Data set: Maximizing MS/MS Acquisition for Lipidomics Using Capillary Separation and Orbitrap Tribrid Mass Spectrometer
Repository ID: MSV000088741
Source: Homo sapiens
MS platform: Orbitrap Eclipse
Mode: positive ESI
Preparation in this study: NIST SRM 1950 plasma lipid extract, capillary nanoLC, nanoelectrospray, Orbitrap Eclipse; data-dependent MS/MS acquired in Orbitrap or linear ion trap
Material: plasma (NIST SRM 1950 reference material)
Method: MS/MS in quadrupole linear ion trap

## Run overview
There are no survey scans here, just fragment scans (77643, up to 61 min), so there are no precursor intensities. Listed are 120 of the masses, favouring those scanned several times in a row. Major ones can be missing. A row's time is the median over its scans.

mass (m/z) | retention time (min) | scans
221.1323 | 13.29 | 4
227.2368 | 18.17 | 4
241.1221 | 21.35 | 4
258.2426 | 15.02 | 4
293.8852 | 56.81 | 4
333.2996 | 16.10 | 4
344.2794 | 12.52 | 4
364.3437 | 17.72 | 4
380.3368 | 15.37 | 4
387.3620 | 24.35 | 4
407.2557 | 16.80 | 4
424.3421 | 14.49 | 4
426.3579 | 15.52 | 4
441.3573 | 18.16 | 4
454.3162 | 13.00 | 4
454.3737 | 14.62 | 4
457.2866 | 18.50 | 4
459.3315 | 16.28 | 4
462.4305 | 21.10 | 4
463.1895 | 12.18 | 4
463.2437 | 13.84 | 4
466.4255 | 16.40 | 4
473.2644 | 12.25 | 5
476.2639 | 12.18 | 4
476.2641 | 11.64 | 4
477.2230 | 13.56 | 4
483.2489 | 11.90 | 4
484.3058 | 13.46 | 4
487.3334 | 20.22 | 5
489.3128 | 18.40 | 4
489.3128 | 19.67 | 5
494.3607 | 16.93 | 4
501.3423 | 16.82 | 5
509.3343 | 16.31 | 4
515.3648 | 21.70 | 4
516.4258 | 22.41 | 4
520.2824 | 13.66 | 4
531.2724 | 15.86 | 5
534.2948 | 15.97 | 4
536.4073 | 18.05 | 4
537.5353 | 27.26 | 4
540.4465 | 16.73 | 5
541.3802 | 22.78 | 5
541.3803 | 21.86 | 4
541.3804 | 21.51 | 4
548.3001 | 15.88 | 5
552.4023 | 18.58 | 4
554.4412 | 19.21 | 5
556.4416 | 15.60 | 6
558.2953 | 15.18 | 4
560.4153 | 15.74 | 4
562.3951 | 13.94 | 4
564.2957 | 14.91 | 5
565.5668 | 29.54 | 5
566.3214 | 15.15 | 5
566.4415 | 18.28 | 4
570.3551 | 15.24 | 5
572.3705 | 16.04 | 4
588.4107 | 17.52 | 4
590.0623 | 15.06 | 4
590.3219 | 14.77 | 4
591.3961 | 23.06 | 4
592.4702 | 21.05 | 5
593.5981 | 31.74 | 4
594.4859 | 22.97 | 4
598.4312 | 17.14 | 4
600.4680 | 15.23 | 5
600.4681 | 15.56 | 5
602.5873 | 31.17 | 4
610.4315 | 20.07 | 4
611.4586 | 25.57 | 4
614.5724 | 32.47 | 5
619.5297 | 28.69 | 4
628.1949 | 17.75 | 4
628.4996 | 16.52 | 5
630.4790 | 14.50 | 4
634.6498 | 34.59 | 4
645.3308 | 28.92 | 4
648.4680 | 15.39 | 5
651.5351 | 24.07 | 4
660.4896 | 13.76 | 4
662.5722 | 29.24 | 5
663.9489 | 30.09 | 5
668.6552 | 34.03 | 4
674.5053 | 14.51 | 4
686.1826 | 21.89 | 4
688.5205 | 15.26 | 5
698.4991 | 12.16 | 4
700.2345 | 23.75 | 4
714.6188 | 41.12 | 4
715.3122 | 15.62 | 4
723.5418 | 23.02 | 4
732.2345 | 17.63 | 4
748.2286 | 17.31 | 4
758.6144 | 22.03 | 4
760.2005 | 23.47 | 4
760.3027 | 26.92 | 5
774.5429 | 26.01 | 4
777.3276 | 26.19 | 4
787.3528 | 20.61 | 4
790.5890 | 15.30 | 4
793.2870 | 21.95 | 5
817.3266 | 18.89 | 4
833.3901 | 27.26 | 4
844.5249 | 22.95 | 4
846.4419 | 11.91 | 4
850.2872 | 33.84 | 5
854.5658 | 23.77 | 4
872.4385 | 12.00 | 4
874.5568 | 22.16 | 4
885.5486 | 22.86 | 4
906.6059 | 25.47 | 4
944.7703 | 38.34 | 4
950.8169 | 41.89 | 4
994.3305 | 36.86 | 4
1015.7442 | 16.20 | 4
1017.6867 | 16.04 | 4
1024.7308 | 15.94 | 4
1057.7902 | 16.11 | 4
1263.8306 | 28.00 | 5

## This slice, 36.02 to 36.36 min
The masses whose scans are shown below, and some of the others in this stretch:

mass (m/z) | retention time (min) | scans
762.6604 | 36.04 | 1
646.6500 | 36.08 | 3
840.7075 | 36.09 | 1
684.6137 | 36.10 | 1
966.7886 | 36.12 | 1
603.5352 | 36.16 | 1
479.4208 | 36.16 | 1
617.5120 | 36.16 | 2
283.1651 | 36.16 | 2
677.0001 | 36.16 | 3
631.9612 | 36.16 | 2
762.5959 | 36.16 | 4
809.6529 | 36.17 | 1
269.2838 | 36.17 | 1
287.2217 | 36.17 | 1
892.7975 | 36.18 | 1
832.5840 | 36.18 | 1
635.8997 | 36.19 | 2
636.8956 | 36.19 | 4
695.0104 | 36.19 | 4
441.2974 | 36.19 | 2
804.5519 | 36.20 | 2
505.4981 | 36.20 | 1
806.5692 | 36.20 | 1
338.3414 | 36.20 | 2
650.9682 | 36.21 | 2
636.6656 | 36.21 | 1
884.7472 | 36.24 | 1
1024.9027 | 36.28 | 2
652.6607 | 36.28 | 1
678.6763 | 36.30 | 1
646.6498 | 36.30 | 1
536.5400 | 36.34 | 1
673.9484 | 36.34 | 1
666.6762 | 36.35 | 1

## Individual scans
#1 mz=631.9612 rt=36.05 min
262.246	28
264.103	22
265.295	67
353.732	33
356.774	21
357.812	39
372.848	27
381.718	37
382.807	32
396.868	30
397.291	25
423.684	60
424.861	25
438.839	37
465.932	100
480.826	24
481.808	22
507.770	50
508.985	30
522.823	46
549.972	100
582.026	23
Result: Reads as inorganic or metal-containing ion.

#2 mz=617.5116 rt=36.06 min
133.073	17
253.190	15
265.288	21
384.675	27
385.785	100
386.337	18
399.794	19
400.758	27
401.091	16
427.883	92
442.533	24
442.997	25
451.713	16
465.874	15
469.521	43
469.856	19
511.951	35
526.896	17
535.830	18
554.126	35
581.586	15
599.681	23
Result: Reads as inorganic or metal-containing ion.

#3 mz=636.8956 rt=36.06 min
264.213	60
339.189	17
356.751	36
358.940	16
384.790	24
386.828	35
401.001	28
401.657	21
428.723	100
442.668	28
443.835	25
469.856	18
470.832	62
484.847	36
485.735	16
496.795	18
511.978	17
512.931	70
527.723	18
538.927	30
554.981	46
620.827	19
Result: Reads as inorganic or metal-containing ion.

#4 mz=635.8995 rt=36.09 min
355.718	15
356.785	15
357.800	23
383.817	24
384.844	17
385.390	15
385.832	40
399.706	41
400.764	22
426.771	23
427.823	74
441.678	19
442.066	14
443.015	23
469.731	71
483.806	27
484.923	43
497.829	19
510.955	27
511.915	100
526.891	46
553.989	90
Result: Reads as inorganic or metal-containing ion.

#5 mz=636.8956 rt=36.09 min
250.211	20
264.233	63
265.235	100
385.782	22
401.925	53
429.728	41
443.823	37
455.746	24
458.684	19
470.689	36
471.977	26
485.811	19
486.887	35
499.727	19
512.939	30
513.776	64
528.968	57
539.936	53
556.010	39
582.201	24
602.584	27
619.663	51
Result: Reads as inorganic or metal-containing ion.

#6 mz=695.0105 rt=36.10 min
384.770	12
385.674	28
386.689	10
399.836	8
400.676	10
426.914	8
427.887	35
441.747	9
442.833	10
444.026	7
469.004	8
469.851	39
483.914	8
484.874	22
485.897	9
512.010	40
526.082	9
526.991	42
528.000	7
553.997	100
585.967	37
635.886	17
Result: Reads as inorganic or metal-containing ion.

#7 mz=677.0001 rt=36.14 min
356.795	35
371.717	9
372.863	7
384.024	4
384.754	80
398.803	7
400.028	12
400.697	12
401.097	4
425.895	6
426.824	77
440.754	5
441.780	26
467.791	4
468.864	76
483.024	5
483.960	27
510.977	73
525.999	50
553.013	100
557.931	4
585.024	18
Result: Reads as inorganic or metal-containing ion.

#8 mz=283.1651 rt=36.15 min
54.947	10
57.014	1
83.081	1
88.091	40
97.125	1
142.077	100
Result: Tentative composition C14H23N2O4+. A better scan would help confirm this.
Peaks: 142.077: C11H10+•
Possible structures for C7H11NO2 [2M+H]+ (probability): 1-morpholin-4-ylprop-2-en-1-one, C=CC(=O)N1CCOCC1 0.24 | none of these 0.76

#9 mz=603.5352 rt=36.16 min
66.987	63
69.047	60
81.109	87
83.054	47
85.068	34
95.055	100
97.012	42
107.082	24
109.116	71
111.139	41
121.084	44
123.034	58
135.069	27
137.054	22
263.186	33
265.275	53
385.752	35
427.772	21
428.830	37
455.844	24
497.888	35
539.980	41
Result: Tentative composition C39H71O4+. A better scan would help confirm this.

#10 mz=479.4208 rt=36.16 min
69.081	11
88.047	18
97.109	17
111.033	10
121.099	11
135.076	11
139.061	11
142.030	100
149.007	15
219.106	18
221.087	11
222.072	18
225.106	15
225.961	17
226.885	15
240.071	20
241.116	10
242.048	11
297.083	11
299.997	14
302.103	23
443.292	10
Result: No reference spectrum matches. No confident formula.

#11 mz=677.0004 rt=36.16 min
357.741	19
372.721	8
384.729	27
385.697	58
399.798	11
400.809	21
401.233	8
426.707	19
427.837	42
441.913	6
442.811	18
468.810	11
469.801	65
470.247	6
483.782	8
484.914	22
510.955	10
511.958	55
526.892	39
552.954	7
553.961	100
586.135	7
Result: Reads as inorganic or metal-containing ion.

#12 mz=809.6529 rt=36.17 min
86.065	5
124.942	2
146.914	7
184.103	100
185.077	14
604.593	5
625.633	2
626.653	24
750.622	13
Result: Tentative composition C47H90N2O6P+. A better scan would help confirm this. Much of the strong signal is not assigned to this ion.

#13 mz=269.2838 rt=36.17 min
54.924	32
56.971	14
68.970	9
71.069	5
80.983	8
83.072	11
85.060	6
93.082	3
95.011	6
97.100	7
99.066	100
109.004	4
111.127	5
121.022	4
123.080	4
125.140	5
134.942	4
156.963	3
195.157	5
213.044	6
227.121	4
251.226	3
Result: Tentative composition C18H37O+. Much of the strong signal is not assigned to this ion.

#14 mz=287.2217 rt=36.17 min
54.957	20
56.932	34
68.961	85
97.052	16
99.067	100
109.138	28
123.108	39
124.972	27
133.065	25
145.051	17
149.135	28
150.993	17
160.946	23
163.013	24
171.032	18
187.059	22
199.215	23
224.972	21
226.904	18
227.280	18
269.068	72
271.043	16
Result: Tentative composition C16H31O4+. Much of the strong signal is not assigned to this ion.

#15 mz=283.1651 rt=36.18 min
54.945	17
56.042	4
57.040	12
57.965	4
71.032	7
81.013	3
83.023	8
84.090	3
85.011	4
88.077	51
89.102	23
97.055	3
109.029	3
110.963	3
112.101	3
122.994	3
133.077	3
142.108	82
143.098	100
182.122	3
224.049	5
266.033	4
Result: Tentative composition C14H23N2O4+. A better scan would help confirm this. Much of the strong signal is not assigned to this ion.

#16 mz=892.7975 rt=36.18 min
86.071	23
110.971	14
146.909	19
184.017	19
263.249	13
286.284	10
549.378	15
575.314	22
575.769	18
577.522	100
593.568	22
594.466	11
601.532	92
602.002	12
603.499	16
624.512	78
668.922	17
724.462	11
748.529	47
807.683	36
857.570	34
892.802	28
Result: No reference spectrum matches. No confident formula.

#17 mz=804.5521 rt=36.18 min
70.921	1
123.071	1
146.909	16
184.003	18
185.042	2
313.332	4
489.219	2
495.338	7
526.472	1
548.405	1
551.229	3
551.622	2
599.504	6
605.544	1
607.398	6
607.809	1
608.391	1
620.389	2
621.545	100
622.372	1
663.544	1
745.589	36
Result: Likely formula C44H80NO8P ([M+Na]+, ion C44H80NNaO8P+). Class: Glycerophospholipids. A better scan would help confirm this.
Peaks: 621.545: C39H73O5+

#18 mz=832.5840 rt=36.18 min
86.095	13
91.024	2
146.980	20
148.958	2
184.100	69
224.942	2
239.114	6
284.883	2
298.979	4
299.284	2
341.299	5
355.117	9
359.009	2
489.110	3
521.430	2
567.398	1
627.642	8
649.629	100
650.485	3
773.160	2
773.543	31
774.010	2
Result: Tentative composition C46H84NNaO8P+. A better scan would help confirm this.

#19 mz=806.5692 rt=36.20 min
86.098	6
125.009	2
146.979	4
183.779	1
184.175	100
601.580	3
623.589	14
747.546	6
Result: Tentative composition C46H81NO8P+. Much of the strong signal is not assigned to this ion.

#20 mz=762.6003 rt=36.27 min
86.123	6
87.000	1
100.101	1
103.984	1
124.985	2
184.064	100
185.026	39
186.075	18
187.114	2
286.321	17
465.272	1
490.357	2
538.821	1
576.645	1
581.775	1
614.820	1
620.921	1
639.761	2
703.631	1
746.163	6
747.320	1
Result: Likely the lipid PC 34:0 (C42H84NO8P, [M+H]+).
Peaks: 186.075: C8H12NO4+

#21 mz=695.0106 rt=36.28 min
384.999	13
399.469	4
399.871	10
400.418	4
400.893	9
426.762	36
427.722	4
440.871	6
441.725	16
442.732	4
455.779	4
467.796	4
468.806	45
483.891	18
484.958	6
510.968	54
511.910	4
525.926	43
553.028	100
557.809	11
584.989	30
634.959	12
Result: Reads as inorganic or metal-containing ion.

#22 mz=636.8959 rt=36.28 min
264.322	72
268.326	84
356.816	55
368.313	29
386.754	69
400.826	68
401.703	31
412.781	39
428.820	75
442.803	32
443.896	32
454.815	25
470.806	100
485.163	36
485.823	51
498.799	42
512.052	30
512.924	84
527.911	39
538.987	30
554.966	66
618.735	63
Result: Reads as inorganic or metal-containing ion.

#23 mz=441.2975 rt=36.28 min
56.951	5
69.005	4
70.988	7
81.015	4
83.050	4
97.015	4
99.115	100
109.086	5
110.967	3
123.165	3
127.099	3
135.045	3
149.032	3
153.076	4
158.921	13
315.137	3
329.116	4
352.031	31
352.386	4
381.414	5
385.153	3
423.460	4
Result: Tentative composition C23H41N2O6+. Another ion of the same compound would help confirm this. Much of the strong signal is not assigned to this ion.

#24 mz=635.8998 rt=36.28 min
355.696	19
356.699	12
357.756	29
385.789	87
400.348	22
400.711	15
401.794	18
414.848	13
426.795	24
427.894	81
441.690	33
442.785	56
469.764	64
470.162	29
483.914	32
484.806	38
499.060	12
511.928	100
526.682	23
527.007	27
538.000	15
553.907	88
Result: Reads as inorganic or metal-containing ion.

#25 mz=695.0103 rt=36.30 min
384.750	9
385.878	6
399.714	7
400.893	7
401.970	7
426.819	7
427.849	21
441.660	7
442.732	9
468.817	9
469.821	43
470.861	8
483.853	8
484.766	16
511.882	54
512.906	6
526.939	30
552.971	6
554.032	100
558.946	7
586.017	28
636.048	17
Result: Reads as inorganic or metal-containing ion.

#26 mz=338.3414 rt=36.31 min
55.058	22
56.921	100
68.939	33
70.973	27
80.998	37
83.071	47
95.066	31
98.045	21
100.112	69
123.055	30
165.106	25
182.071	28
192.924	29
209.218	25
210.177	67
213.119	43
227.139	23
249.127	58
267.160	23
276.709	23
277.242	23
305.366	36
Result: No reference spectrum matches. No confident formula.

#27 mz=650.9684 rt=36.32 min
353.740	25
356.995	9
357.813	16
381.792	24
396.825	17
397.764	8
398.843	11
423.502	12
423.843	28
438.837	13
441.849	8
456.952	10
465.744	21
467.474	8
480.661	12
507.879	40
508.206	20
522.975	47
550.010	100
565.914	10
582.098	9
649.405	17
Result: Reads as inorganic or metal-containing ion.

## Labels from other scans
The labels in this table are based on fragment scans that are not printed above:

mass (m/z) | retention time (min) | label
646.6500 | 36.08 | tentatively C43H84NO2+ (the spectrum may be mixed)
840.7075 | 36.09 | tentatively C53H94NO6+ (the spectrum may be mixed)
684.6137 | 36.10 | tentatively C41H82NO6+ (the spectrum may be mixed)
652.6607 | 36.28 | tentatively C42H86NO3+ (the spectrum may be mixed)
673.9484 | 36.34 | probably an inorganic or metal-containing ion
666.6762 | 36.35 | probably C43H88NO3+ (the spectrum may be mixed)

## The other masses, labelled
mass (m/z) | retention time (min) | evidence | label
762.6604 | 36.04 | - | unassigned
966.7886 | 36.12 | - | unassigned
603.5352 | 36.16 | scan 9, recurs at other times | tentatively C39H71O4+ (perhaps background, or a peak's tail)
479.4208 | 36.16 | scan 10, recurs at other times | unassigned (perhaps background, or a peak's tail)
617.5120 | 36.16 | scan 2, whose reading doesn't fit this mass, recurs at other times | unassigned (perhaps background, or a peak's tail)
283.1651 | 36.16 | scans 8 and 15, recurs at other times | tentatively C14H23N2O4+ (perhaps background, or a peak's tail)
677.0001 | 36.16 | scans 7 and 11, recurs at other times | probably an inorganic or metal-containing ion (perhaps background, or a peak's tail)
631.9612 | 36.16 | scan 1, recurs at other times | probably an inorganic or metal-containing ion (perhaps background, or a peak's tail)
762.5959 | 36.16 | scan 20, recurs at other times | likely PC 34:0, C42H84NO8P [M+H]+ (perhaps background, or a peak's tail)
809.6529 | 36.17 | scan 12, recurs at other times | tentatively C47H90N2O6P+ (the spectrum may be mixed) (perhaps background, or a peak's tail)
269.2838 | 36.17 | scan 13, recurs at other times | tentatively C18H37O+ (the spectrum may be mixed) (perhaps background, or a peak's tail)
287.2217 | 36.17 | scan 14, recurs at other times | tentatively C16H31O4+ (the spectrum may be mixed) (perhaps background, or a peak's tail)
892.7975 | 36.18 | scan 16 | unassigned
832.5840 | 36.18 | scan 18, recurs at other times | tentatively C46H84NNaO8P+ (perhaps background, or a peak's tail)
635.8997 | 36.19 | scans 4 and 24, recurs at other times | probably an inorganic or metal-containing ion (perhaps background, or a peak's tail)
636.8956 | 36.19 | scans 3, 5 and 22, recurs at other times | probably an inorganic or metal-containing ion (perhaps background, or a peak's tail)
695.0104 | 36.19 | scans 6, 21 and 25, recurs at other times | probably an inorganic or metal-containing ion (perhaps background, or a peak's tail)
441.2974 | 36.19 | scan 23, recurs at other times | tentatively C23H41N2O6+ (the spectrum may be mixed) (perhaps background, or a peak's tail)
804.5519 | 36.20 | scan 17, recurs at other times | probably C44H80NO8P [M+Na]+ (perhaps background, or a peak's tail)
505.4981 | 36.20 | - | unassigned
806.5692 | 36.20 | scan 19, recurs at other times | tentatively C46H81NO8P+ (the spectrum may be mixed) (perhaps background, or a peak's tail)
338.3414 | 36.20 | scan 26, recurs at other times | unassigned (perhaps background, or a peak's tail)
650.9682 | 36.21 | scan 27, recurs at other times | probably an inorganic or metal-containing ion (perhaps background, or a peak's tail)
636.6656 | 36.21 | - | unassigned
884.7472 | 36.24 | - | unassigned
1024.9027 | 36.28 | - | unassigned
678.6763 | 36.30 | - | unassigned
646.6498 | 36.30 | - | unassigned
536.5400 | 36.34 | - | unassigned